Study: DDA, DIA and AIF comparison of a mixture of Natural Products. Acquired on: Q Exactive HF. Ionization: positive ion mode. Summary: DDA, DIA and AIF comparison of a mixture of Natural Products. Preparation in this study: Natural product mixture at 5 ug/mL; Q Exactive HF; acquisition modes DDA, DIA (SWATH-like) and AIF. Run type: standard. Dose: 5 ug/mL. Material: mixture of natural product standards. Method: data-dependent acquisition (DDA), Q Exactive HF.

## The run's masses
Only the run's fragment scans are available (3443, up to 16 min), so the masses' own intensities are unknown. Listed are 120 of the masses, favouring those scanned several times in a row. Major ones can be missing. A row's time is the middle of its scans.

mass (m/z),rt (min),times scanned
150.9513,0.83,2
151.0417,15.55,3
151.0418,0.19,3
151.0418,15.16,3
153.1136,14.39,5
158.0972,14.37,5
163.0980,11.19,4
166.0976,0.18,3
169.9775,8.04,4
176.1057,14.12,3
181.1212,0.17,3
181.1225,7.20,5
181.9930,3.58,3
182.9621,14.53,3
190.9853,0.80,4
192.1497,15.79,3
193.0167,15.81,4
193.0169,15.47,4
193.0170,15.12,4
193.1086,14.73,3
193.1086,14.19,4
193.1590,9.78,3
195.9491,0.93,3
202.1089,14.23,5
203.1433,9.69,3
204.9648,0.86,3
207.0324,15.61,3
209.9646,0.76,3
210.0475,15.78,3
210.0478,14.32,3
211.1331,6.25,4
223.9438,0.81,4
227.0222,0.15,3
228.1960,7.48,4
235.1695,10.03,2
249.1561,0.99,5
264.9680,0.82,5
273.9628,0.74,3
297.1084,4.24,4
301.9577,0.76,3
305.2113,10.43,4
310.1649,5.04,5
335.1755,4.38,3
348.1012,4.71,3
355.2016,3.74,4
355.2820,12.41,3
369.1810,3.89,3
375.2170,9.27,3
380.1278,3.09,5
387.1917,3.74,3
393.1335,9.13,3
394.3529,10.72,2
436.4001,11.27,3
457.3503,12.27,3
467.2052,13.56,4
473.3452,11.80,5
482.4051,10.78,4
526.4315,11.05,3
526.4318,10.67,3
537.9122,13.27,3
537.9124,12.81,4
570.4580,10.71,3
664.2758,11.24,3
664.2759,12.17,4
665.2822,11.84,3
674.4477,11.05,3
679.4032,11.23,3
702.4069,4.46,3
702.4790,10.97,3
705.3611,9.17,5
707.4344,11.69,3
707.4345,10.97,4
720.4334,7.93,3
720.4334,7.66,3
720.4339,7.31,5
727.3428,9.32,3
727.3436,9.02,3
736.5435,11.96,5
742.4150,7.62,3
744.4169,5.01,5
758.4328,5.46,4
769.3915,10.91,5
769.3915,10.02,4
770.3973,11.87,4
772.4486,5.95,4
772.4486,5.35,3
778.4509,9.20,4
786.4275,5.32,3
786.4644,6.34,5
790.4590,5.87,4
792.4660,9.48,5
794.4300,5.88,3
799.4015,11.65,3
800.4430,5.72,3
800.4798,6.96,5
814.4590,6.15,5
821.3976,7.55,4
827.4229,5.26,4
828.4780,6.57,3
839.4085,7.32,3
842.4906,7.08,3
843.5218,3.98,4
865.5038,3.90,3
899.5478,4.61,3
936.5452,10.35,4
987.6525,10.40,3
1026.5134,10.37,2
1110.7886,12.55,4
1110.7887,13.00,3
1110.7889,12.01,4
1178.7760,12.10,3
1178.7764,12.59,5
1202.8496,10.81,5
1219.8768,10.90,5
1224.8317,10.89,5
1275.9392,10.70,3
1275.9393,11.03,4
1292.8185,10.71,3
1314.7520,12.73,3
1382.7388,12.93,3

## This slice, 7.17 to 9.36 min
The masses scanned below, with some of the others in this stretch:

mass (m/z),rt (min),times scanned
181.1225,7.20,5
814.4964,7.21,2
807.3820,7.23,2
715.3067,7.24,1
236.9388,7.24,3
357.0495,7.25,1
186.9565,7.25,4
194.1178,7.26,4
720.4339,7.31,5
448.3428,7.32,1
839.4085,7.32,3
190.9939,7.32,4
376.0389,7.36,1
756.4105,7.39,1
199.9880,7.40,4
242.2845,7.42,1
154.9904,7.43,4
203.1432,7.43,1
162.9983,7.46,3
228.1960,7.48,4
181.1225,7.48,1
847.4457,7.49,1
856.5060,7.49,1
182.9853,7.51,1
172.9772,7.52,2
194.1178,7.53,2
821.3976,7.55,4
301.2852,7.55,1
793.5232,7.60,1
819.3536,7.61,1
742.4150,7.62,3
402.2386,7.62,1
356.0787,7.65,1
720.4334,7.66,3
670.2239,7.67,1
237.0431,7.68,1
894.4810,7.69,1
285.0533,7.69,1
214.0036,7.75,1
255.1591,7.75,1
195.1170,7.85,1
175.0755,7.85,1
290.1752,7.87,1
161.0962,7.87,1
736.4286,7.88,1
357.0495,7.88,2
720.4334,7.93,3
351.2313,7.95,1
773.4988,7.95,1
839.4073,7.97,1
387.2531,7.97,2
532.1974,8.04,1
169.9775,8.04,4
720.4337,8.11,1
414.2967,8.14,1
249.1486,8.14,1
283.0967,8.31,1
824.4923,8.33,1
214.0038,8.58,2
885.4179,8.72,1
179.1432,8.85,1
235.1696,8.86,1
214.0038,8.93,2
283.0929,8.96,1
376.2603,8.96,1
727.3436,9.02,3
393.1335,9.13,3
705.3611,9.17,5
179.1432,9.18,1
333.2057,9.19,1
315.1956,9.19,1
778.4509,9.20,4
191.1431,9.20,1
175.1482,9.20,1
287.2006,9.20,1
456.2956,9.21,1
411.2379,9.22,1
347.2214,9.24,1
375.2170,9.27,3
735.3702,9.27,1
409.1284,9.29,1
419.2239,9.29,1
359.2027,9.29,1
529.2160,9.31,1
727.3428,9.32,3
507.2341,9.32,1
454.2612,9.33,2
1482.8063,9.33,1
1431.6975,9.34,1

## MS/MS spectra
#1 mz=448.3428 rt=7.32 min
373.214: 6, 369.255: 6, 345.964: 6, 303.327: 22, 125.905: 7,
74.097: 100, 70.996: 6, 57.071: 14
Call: Low-mass fragments fit 74.097 C4H12N+. Ranked ion formulas (unconfirmed): C27H46NO4+, score 0.29. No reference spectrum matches.

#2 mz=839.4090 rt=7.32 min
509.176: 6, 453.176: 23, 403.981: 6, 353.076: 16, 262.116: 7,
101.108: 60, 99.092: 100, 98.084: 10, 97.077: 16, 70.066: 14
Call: Likely formula C43H58N4O13 ([M+H]+, ion C43H59N4O13+).
Candidates for C43H58N4O13 [M+H]+, with the chance of each:
  0.09 COC1C=COC2(C)Oc3c(C)c(O)c4c(O)c(c(C=NN5CCN(C)CC5)c(O)c4c3C2=O)NC(=O)C(C)=CC=CC(C)(O)C(O)C(C)C(O)C(C)C(OC(C)=O)C1C
  0.07 COC1C=COC2(C)Oc3c(C)c(O)c4c(O)c(c(C=NN5CCN(C)CC5)c(O)c4c3C2=O)NC(=O)C2(C)OC2C=CC(C)C(O)C(C)C(O)C(C)C(OC(C)=O)C1C
  0.06 COC1C=COC2(C)Oc3c(C)c(O)c4c(O)c(c(C=NN5CCN(C)CC5)c(O)c4c3C2=O)NC(=O)C(C)=CC2OC2C(C)C(O)C(C)C(O)C(C)C(OC(C)=O)C1C
  0.05 COC1C=COC2(C)Oc3c(C)c(O)c4c(O)c(c(C=NN5CCN(C)CC5)c(O)c4c3C2=O)NC(=O)C(C)=CC=CC(CO)C(O)C(C)C(O)C(C)C(OC(C)=O)C1C
  0.05 COC1C=COC2(C)Oc3c(C)c(O)c4c(O)c(c(C=NN5CCN(C)CC5)c(O)c4c3C2=O)NC(=O)C(C)=CC=CC(C)C(O)C(C)C(O)C(C)C(OC(C)=O)C1(C)O
  0.68 other
Peak formulas, by exact mass:
  70.066 C4H8N+
  97.077 C5H9N2+
  99.092 C5H11N2+
  101.108 C5H13N2+
  353.076 C15H15NO9+•
  509.176 C23H29N2O11+

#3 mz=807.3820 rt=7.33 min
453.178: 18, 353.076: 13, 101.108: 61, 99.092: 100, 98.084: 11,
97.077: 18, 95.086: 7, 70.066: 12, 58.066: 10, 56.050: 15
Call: Likely formula C42H54N4O12 ([M+H]+, ion C42H55N4O12+). Likely class: Naphthofurans.
Candidates for C42H54N4O12 [M+H]+, with the chance of each:
  0.09 CC(=O)OC1C(C)C(O)C=COC2(C)Oc3c(C)c(O)c4c(c3C2=O)C(=O)C(C=NN2CCN(C)CC2)=C(NC(=O)C(C)=CC=CC(C)C(O)C(C)C(O)C1C)C4=O (in silico)
  0.06 COC1C=COC2(C)Oc3c4c(O)c5c(O)c(c(C=NN6CCN(C)CC6)c(O)c5c3C2=O)NC(=O)C(C)=CC=CC(C)C(O)C(C)C(O)C(C)C(OC(C)=O)C41C
  0.04 COC1C=COC2(C)Oc3c(C)c(O)c4c(c3C2=O)C(=O)c2c(NN3CCN(C)CC3)c(c(=O)[nH]c2=C4O)=CC=CC(C)C(O)C(C)C(O)C(C)C(OC(C)=O)C1C
  0.81 other
Peak formulas, by exact mass:
  56.050 C3H6N+
  58.066 C3H8N+
  70.066 C4H8N+
  95.086 C7H11+
  97.077 C5H9N2+
  99.092 C5H11N2+
  101.108 C5H13N2+
  353.076 C15H15NO9+•
  453.178 C23H25N4O6+

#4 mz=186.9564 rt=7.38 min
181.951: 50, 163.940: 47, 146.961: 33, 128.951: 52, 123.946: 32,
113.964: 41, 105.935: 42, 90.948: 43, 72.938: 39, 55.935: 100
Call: Reads as inorganic or metal-containing ion.

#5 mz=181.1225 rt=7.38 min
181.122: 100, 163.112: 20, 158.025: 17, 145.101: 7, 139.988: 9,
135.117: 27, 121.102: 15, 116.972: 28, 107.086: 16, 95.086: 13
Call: Likely Dihydroactinidiolide, CC1(C)CCCC2(C)OC(=O)C=C12 (C11H16O2, [M+H]+).
Candidates for C11H16O2 [M+H]+, with the chance of each:
  0.83 Dihydroactinidiolide, CC1(C)CCCC2(C)OC(=O)C=C12
  0.17 other
Peak formulas, by exact mass:
  95.086 C7H11+ (C4H6O2 lost)
  107.086 C8H11+ (C3H6O2 lost)
  121.102 C9H13+ (C2H4O2 lost)
  135.117 C10H15+ (CH2O2 lost)
  145.101 C11H13+ (2 H2O lost)
  163.112 C11H15O+ (H2O lost)
  181.122 C11H17O2+ (precursor)

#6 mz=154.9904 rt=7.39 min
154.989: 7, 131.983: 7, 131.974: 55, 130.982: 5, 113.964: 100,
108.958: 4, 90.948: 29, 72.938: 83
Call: Reads as inorganic or metal-containing ion.

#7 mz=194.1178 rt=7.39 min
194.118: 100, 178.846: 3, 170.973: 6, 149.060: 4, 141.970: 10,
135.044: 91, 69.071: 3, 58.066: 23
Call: [M]+ of C11H16NO2; best candidate, uncertain: (4-carboxyphenyl)methyl-trimethylazanium, C[N+](C)(C)Cc1ccc(C(=O)O)cc1.
Candidates for C11H16NO2 [M]+, with the chance of each:
  0.56 (4-carboxyphenyl)methyl-trimethylazanium, C[N+](C)(C)Cc1ccc(C(=O)O)cc1
  0.06 (3-carboxyphenyl)methyl-trimethylazanium, C[N+](C)(C)Cc1cccc(C(=O)O)c1
  0.38 other
Peak formulas, by exact mass:
  58.066 C3H8N+
  135.044 C8H7O2+ (C3H9N lost)
  149.060 C9H9O2+ (C2H7N lost)
  194.118 C11H16NO2+ (precursor)

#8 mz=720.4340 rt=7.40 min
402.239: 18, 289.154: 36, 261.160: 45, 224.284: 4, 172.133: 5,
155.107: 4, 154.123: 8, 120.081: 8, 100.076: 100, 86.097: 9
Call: Likely Carfilzomib, CC(C)CC(NC(=O)C(CCc1ccccc1)NC(=O)CN1CCOCC1)C(=O)NC(Cc1ccccc1)C(=O)NC(CC(C)C)C(=O)C1(C)CO1 or a close isomer (C40H57N5O7, [M+H]+).
Peak formulas, by exact mass:
  86.097 C5H12N+
  100.076 C5H10NO+
  120.081 C8H10N+
  154.123 C9H16NO+
  155.107 C9H15O2+
  172.133 C9H18NO2+
  261.160 C15H21N2O2+
  289.154 C16H21N2O3+
  402.239 C22H32N3O4+

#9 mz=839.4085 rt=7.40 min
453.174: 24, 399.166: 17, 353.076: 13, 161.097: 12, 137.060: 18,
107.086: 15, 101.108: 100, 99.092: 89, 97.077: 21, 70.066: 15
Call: Likely formula C43H58N4O13 ([M+H]+, ion C43H59N4O13+).
Candidates for C43H58N4O13 [M+H]+, with the chance of each:
  0.09 COC1C=COC2(C)Oc3c(C)c(O)c4c(O)c(c(C=NN5CCN(C)CC5)c(O)c4c3C2=O)NC(=O)C(C)=CC=CC(C)(O)C(O)C(C)C(O)C(C)C(OC(C)=O)C1C
  0.07 COC1C=COC2(C)Oc3c(C)c(O)c4c(O)c(c(C=NN5CCN(C)CC5)c(O)c4c3C2=O)NC(=O)C2(C)OC2C=CC(C)C(O)C(C)C(O)C(C)C(OC(C)=O)C1C
  0.06 COC1C=COC2(C)Oc3c(C)c(O)c4c(O)c(c(C=NN5CCN(C)CC5)c(O)c4c3C2=O)NC(=O)C(C)=CC2OC2C(C)C(O)C(C)C(O)C(C)C(OC(C)=O)C1C
  0.05 COC1C=COC2(C)Oc3c(C)c(O)c4c(O)c(c(C=NN5CCN(C)CC5)c(O)c4c3C2=O)NC(=O)C(C)=CC=CC(CO)C(O)C(C)C(O)C(C)C(OC(C)=O)C1C
  0.05 COC1C=COC2(C)Oc3c(C)c(O)c4c(O)c(c(C=NN5CCN(C)CC5)c(O)c4c3C2=O)NC(=O)C(C)=CC=CC(C)C(O)C(C)C(O)C(C)C(OC(C)=O)C1(C)O
  0.68 other
Peak formulas, by exact mass:
  70.066 C4H8N+
  97.077 C5H9N2+
  99.092 C5H11N2+
  101.108 C5H13N2+
  107.086 C8H11+
  137.060 C8H9O2+
  161.097 C11H13O+
  353.076 C18H13N2O6+

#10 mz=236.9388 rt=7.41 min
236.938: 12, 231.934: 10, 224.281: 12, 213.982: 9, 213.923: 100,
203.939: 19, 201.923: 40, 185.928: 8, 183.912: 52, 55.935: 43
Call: Reads as inorganic or metal-containing ion.

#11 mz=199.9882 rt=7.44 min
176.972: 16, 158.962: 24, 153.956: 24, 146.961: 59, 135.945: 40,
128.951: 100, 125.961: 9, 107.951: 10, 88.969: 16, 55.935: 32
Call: Reads as inorganic or metal-containing ion.

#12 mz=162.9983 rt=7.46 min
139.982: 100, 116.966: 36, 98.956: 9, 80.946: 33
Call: Reads as inorganic or metal-containing ion.

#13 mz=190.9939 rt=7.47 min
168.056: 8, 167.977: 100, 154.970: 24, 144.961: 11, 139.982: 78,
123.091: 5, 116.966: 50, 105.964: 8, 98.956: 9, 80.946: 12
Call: Reads as inorganic or metal-containing ion.

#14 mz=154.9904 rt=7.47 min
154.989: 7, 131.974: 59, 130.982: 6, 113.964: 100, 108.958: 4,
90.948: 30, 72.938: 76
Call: Reads as inorganic or metal-containing ion.

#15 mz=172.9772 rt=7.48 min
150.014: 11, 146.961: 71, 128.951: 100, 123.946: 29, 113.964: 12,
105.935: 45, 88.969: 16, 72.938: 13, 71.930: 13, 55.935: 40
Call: Reads as inorganic or metal-containing ion.

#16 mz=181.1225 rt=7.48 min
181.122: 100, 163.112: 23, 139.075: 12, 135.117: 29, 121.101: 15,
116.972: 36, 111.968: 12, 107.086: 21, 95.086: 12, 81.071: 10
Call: Likely Dihydroactinidiolide, CC1(C)CCCC2(C)OC(=O)C=C12 (C11H16O2, [M+H]+). Likely class: Benzofurans.
Candidates for C11H16O2 [M+H]+, with the chance of each:
  0.83 Dihydroactinidiolide, CC1(C)CCCC2(C)OC(=O)C=C12
  0.17 other
Peak formulas, by exact mass:
  81.071 C6H9+
  95.086 C7H11+ (C4H6O2 lost)
  107.086 C8H11+ (C3H6O2 lost)
  121.101 C9H13+ (C2H4O2 lost)
  135.117 C10H15+ (CH2O2 lost)
  139.075 C8H11O2+ (C3H6 lost)
  163.112 C11H15O+ (H2O lost)
  181.122 C11H17O2+ (precursor)

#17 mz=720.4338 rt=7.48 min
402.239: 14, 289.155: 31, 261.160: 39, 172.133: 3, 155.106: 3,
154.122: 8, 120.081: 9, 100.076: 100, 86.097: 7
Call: Likely Carfilzomib, CC(C)CC(NC(=O)C(CCc1ccccc1)NC(=O)CN1CCOCC1)C(=O)NC(Cc1ccccc1)C(=O)NC(CC(C)C)C(=O)C1(C)CO1 or a close isomer (C40H57N5O7, [M+H]+).
Peak formulas, by exact mass:
  86.097 C5H12N+
  100.076 C5H10NO+
  120.081 C8H10N+
  154.122 C9H16NO+
  261.160 C15H21N2O2+
  289.155 C16H21N2O3+
  402.239 C22H32N3O4+

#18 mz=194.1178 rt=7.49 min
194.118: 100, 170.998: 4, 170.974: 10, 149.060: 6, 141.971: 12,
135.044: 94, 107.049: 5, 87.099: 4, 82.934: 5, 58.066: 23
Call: [M]+ of C11H16NO2; best candidate, uncertain: (4-carboxyphenyl)methyl-trimethylazanium, C[N+](C)(C)Cc1ccc(C(=O)O)cc1.
Candidates for C11H16NO2 [M]+, with the chance of each:
  0.56 (4-carboxyphenyl)methyl-trimethylazanium, C[N+](C)(C)Cc1ccc(C(=O)O)cc1
  0.06 (3-carboxyphenyl)methyl-trimethylazanium, C[N+](C)(C)Cc1cccc(C(=O)O)c1
  0.38 other
Peak formulas, by exact mass:
  58.066 C3H8N+
  107.049 C7H7O+ (C4H9NO lost)
  135.044 C8H7O2+ (C3H9N lost)
  149.060 C9H9O2+ (C2H7N lost)
  194.118 C11H16NO2+ (precursor)

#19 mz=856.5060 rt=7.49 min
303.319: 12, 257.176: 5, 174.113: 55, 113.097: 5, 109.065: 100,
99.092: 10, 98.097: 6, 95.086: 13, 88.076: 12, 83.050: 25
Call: Tentatively CCCC(=O)OC1CC(=O)OC(C)CC=CC=CC(O)C(C)CC(CC=O)C(OC2OC(C)C(OC3CC(C)(O)C(OC(=O)CC(C)C)C(C)O3)C(N(C)C)C2O)C1OC or a related isomer (C44H73NO15, [M+H]+).
Peak formulas, by exact mass:
  83.050 C5H7O+
  88.076 C4H10NO+
  95.086 C7H11+
  98.097 C6H12N+
  109.065 C7H9O+
  113.097 C7H13O+
  174.113 C8H16NO3+

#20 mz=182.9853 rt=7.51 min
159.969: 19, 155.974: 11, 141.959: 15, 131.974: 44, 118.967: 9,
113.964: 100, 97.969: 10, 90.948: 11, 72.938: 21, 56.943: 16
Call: Reads as inorganic or metal-containing ion.

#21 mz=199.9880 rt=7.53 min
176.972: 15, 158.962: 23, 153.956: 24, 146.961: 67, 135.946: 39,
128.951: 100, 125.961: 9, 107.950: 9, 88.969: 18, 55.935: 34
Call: Reads as inorganic or metal-containing ion.

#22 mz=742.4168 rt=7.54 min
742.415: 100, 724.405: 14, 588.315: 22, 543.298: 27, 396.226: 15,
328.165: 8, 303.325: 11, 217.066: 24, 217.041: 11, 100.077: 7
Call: Tentatively Carfilzomib, CC(C)CC(NC(=O)C(CCc1ccccc1)NC(=O)CN1CCOCC1)C(=O)NC(Cc1ccccc1)C(=O)NC(CC(C)C)C(=O)C1(C)CO1 or a related isomer (C40H57N5O7, [M+Na]+). Likely class: Polypeptides.
Peak formulas, by exact mass:
  100.077 C5H10NO+
  543.298 C32H39N4O4+
  588.315 C31H43N5NaO5+
  724.405 C40H55N5NaO6+ (H2O lost)
  742.415 C40H57N5NaO7+ (precursor)

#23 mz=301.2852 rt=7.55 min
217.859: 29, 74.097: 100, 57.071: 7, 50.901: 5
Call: Ion formula probably C17H37N2O2+.
Peak formulas, by exact mass:
  57.071 C4H9+
  74.097 C4H12N+

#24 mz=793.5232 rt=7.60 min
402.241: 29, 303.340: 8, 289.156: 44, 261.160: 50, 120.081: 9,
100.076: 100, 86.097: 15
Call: Ion formula probably C44H69N6O7+.
Peak formulas, by exact mass:
  86.097 C5H12N+
  100.076 C5H10NO+
  120.081 C8H10N+
  261.160 C15H21N2O2+
  289.156 C16H21N2O3+

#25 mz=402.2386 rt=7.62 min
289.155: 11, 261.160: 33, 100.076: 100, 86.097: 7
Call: Ranked ion formulas (unconfirmed): C22H32N3O4+, score 0.81. The first would be C22H31N3O4 as [M+H]+. Assuming C22H32N3O4+: fragments: 289.155 C16H21N2O3+, 261.160 C15H21N2O2+, 100.076 C5H10NO+, 86.097 C5H12N+. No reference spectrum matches.

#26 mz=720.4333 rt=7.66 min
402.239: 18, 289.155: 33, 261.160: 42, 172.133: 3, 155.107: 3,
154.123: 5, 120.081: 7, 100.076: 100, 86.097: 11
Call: Elutes with scan 22, and the two masses fit one molecule, C40H57N5O7, as [M+Na]+ there and [M+H]+ here. Likely Carfilzomib, CC(C)CC(NC(=O)C(CCc1ccccc1)NC(=O)CN1CCOCC1)C(=O)NC(Cc1ccccc1)C(=O)NC(CC(C)C)C(=O)C1(C)CO1 or a close isomer (C40H57N5O7, [M+H]+).
Peak formulas, by exact mass:
  86.097 C5H12N+
  100.076 C5H10NO+
  120.081 C8H10N+
  154.123 C9H16NO+
  261.160 C15H21N2O2+
  289.155 C16H21N2O3+
  402.239 C22H32N3O4+

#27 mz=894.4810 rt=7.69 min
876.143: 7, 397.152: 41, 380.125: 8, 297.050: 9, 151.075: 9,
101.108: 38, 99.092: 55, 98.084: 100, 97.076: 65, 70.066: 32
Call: Low-mass fragments fit 101.108 C5H13N2+, 99.092 C5H11N2+, 97.076 C5H9N2+, 70.066 C4H8N+. Commonly read as 70.066 (proline immonium), though other structures fit. Formula: undetermined. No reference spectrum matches.

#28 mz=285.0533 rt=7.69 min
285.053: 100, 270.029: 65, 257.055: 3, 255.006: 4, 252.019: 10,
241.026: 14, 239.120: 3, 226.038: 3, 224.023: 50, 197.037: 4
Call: Likely formula C13H13ClO5 ([M+H]+, ion C13H14ClO5+).
Candidates for C13H13ClO5 [M+H]+, with the chance of each:
  0.07 COc1cc2c(C)c(CO)oc(=O)c2c(OC)c1Cl (in silico)
  0.03 COc1cc2oc(=O)c(OC)c(OC)c2c(C)c1Cl (in silico)
  0.90 other
Peak formulas, by exact mass:
  197.037 C10H10ClO2+ (C3H4O3 lost)
  224.023 C11H9ClO3+•
  241.026 C11H10ClO4+ (C2H4O lost)
  252.019 C12H9ClO4+•
  255.006 C11H8ClO5+ (C2H6 lost)
  270.029 C12H11ClO5+•
  285.053 C13H14ClO5+ (precursor)

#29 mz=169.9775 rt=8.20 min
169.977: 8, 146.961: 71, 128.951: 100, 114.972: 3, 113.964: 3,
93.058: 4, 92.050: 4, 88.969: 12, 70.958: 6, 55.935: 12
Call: Reads as inorganic or metal-containing ion.

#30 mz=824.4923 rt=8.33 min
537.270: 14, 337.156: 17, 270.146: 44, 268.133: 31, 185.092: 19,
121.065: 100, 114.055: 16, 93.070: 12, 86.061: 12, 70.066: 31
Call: Low-mass fragments fit 121.065 C8H9O+, 114.055 C5H8NO2+, 93.070 C7H9+. Formula: undetermined. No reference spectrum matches.

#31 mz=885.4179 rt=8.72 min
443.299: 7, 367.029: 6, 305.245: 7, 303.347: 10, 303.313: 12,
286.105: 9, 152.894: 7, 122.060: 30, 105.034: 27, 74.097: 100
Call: Low-mass fragments fit 122.060 C7H8NO+, 74.097 C4H12N+. Formula: undetermined. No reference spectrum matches.

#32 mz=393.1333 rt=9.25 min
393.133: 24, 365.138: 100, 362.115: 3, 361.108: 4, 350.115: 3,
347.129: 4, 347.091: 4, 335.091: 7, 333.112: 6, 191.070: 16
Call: [M+H-H2O]+, C23H22O7, COc1cc2c(cc1OC)C1(O)C(=O)c3ccc4c(c3OC1CO2)C=CC(C)(C)O4, Tephrosin [level 2] Alternative with the same formula: Sarcolobine (COc1cc2c(cc1OC)C1(O)C(=O)c3ccc4c(c3OC1CO2)C1C(O4)C1(C)C).
Peak formulas, by exact mass:
  191.070 C11H11O3+
  333.112 C21H17O4+ (C2H4O2 lost)
  335.091 C20H15O5+ (C3H6O lost)
  347.091 C21H15O5+ (C2H6O lost)
  347.129 C22H19O4+ (CH2O2 lost)
  361.108 C22H17O5+ (CH4O lost)
  365.138 C22H21O5+ (CO lost)
  393.133 C23H21O6+ (precursor)

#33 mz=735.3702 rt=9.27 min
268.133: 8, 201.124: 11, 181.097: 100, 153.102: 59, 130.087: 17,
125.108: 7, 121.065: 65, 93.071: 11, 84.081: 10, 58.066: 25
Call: The ion is C38H51N6O9+.
Peak formulas, by exact mass:
  58.066 C3H8N+
  84.081 C5H10N+
  93.071 C7H9+
  121.065 C8H9O+
  125.108 C7H13N2+
  130.087 C6H12NO2+
  153.102 C8H13N2O+
  181.097 C9H13N2O2+
  201.124 C9H17N2O3+
  268.133 C17H18NO2+

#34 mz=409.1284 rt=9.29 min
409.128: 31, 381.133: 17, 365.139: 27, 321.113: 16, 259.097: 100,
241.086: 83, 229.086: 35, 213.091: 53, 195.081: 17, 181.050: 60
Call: The ion is C23H21O7+.
Peak formulas, by exact mass:
  181.050 C9H9O4+
  195.081 C14H11O+
  213.091 C14H13O2+
  229.086 C14H13O3+
  241.086 C15H13O3+
  259.097 C15H15O4+
  321.113 C20H17O4+ (C3H4O3 lost)
  365.139 C22H21O5+ (CO2 lost)
  381.133 C22H21O6+ (CO lost)
  409.128 C23H21O7+ (precursor)

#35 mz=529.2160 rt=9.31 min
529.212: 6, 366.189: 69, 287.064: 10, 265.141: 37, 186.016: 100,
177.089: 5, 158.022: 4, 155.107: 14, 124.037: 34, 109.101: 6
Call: Tentatively Antimycin A4a, CCCCC1C(=O)OC(C)C(NC(=O)c2cccc(NC=O)c2O)C(=O)OC(C)C1OC(=O)C(C)C or a related isomer (C25H34N2O9, [M+Na]+).
Candidates for C25H34N2O9 [M+Na]+, with the chance of each:
  0.19 Antimycin A4a, CCCCC1C(=O)OC(C)C(NC(=O)c2cccc(NC=O)c2O)C(=O)OC(C)C1OC(=O)C(C)C
  0.18 Antimycin A4, CCCCC1C(=O)OC(C)C(NC(=O)c2cccc(NC=O)c2O)C(=O)OC(C)C1OC(=O)CCC
  0.03 CCCCC1C(=O)OC(C)C(NC(=O)c2cccc(NC=O)c2O)C(=O)OCC1OC(=O)CC(C)C
  0.60 other
Peak formulas, by exact mass:
  109.101 C8H13+
  124.037 C4H7NNaO2+
  155.107 C9H15O2+
  177.089 C9H14NaO2+
  186.016 C8H5NNaO3+
  265.141 C13H22NaO4+
  287.064 C12H12N2NaO5+
  366.189 C17H29NNaO6+
  529.212 C25H34N2NaO9+ (precursor)

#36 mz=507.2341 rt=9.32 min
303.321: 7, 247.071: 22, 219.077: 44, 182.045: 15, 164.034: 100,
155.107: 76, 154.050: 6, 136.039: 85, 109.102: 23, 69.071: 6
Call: Elutes with scan 35, and together they fit one molecule, C25H34N2O9, as [M+Na]+ there and [M+H]+ here. So this ion is probably C25H35N2O9+.
Candidates for C25H34N2O9 [M+H]+, with the chance of each:
  0.13 Antimycin A4a, CCCCC1C(=O)OC(C)C(NC(=O)c2cccc(NC=O)c2O)C(=O)OC(C)C1OC(=O)C(C)C
  0.11 Antimycin A4, CCCCC1C(=O)OC(C)C(NC(=O)c2cccc(NC=O)c2O)C(=O)OC(C)C1OC(=O)CCC
  0.76 other
Peak formulas, by exact mass:
  69.071 C5H9+
  109.102 C8H13+
  136.039 C7H6NO2+
  154.050 C7H8NO3+
  155.107 C9H15O2+
  164.034 C8H6NO3+
  182.045 C8H8NO4+
  219.077 C11H11N2O3+
  247.071 C12H11N2O4+

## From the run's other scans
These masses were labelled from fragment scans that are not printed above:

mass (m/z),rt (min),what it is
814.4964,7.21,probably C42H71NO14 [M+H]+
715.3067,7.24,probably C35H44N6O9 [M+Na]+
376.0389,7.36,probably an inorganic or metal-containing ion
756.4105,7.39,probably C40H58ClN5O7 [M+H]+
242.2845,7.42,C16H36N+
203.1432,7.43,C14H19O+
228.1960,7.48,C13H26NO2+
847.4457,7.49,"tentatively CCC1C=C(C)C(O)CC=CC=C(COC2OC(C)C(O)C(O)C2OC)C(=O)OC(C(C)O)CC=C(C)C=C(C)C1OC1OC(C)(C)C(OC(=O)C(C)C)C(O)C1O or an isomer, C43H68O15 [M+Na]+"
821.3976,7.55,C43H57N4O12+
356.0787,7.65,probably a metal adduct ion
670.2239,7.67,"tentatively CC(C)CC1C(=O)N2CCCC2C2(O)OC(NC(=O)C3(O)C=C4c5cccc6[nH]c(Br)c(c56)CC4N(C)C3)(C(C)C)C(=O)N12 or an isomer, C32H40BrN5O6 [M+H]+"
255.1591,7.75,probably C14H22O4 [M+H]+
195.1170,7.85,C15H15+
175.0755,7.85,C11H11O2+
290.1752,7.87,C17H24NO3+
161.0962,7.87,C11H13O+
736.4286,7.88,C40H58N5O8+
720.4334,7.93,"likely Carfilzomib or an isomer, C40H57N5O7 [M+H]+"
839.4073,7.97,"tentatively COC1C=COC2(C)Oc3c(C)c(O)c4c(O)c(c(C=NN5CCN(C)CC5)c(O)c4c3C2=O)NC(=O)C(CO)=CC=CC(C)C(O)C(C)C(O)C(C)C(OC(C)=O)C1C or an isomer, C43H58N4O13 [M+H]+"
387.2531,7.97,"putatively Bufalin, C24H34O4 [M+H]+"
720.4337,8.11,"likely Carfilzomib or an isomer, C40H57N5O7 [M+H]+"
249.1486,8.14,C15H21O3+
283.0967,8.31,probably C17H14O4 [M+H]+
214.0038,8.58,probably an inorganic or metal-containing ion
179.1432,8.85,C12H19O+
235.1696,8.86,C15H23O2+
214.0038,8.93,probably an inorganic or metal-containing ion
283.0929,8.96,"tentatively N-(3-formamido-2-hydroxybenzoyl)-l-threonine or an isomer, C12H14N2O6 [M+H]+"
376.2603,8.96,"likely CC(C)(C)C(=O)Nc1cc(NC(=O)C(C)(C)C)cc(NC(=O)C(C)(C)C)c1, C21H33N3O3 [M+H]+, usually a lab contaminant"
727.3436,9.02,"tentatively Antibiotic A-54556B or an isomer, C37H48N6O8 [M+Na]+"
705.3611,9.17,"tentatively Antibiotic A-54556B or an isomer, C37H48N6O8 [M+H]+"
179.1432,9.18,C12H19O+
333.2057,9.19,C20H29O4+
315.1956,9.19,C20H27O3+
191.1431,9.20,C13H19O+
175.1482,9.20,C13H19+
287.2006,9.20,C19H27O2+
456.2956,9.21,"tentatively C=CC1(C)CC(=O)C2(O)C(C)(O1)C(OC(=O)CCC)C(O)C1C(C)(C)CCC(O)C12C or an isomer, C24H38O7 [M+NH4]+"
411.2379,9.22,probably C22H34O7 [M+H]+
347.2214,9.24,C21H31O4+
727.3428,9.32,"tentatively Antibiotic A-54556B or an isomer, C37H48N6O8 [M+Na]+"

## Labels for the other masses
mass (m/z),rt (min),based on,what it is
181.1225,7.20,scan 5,"likely Dihydroactinidiolide, C11H16O2 [M+H]+"
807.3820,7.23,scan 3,probably C42H54N4O12 [M+H]+
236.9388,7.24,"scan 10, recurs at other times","probably an inorganic or metal-containing ion (perhaps background, or a peak's tail)"
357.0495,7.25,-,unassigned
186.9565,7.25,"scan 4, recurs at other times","probably an inorganic or metal-containing ion (perhaps background, or a peak's tail)"
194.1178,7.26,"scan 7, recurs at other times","tentatively (4-carboxyphenyl)methyl-trimethylazanium, C11H16NO2 [M]+, usually a lab contaminant (perhaps background, or a peak's tail)"
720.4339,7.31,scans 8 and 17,"likely Carfilzomib or an isomer, C40H57N5O7 [M+H]+"
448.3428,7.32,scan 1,unassigned
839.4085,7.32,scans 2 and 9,probably C43H58N4O13 [M+H]+
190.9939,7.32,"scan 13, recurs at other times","probably an inorganic or metal-containing ion (perhaps background, or a peak's tail)"
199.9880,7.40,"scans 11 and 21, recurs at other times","probably an inorganic or metal-containing ion (perhaps background, or a peak's tail)"
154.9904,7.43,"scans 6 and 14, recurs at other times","probably an inorganic or metal-containing ion (perhaps background, or a peak's tail)"
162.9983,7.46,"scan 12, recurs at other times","probably an inorganic or metal-containing ion (perhaps background, or a peak's tail)"
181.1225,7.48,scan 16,"likely Dihydroactinidiolide, C11H16O2 [M+H]+"
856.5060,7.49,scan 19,"tentatively CCCC(=O)OC1CC(=O)OC(C)CC=CC=CC(O)C(C)CC(CC=O)C(OC2OC(C)C(OC3CC(C)(O)C(OC(=O)CC(C)C)C(C)O3)C(N(C)C)C2O)C1OC or an isomer, C44H73NO15 [M+H]+"
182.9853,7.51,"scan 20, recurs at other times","probably an inorganic or metal-containing ion (perhaps background, or a peak's tail)"
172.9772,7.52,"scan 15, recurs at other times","probably an inorganic or metal-containing ion (perhaps background, or a peak's tail)"
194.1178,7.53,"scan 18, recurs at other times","tentatively (4-carboxyphenyl)methyl-trimethylazanium, C11H16NO2 [M]+, usually a lab contaminant (perhaps background, or a peak's tail)"
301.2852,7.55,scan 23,tentatively C17H37N2O2+
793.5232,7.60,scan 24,tentatively C44H69N6O7+
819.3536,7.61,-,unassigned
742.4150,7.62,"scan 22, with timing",probably [M+Na]+ of the molecule that gives 720.4334 (likely Carfilzomib or an isomer)
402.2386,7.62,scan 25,unassigned
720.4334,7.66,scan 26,"likely Carfilzomib or an isomer, C40H57N5O7 [M+H]+"
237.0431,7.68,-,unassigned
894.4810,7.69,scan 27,unassigned
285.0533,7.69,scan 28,probably C13H13ClO5 [M+H]+
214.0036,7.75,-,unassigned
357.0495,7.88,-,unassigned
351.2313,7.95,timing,probably [M+H-2H2O]+ of the molecule that gives 387.2531 (putatively Bufalin)
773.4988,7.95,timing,probably [2M+H]+ of the molecule that gives 387.2531 (putatively Bufalin)
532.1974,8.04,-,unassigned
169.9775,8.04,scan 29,probably an inorganic or metal-containing ion
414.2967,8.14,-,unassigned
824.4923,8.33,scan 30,unassigned
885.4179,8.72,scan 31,unassigned
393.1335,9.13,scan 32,"putatively Tephrosin or an isomer, C23H22O7 [M+H-H2O]+"
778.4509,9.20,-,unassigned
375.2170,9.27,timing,probably [M+H-2H2O]+ of the molecule that gives 411.2379 (C22H34O7)
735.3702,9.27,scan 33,C38H51N6O9+
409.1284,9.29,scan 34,C23H21O7+
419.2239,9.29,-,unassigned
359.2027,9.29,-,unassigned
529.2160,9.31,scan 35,"tentatively Antimycin A4a or an isomer, C25H34N2O9 [M+Na]+"
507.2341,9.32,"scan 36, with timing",probably [M+H]+ of the molecule that gives 529.2160 (tentatively Antimycin A4a or an isomer)
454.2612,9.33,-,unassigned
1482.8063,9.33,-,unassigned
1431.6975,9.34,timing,probably [2M+Na]+ of the molecule that gives 727.3428 (tentatively Antibiotic A-54556B or an isomer)

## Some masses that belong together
- At 7.66 min, 2 masses probably come from one molecule, likely Carfilzomib or an isomer (C40H57N5O7): 720.4334 [M+H]+ and 742.4150 [M+Na]+.
- At 7.97 min, 3 masses probably come from one molecule, putatively Bufalin (C24H34O4): 387.2531 [M+H]+, 351.2313 [M+H-2H2O]+ and 773.4988 [2M+H]+.
- At 9.22 min, 2 masses probably come from one molecule, C22H34O7: 411.2379 [M+H]+ and 375.2170 [M+H-2H2O]+.
- At 9.31 min, 2 masses probably come from one molecule, tentatively Antimycin A4a or an isomer (C25H34N2O9): 529.2160 [M+Na]+ and 507.2341 [M+H]+.
- At 9.32 min, 2 masses probably come from one molecule, tentatively Antibiotic A-54556B or an isomer (C37H48N6O8): 727.3428 [M+Na]+ and 1431.6975 [2M+Na]+.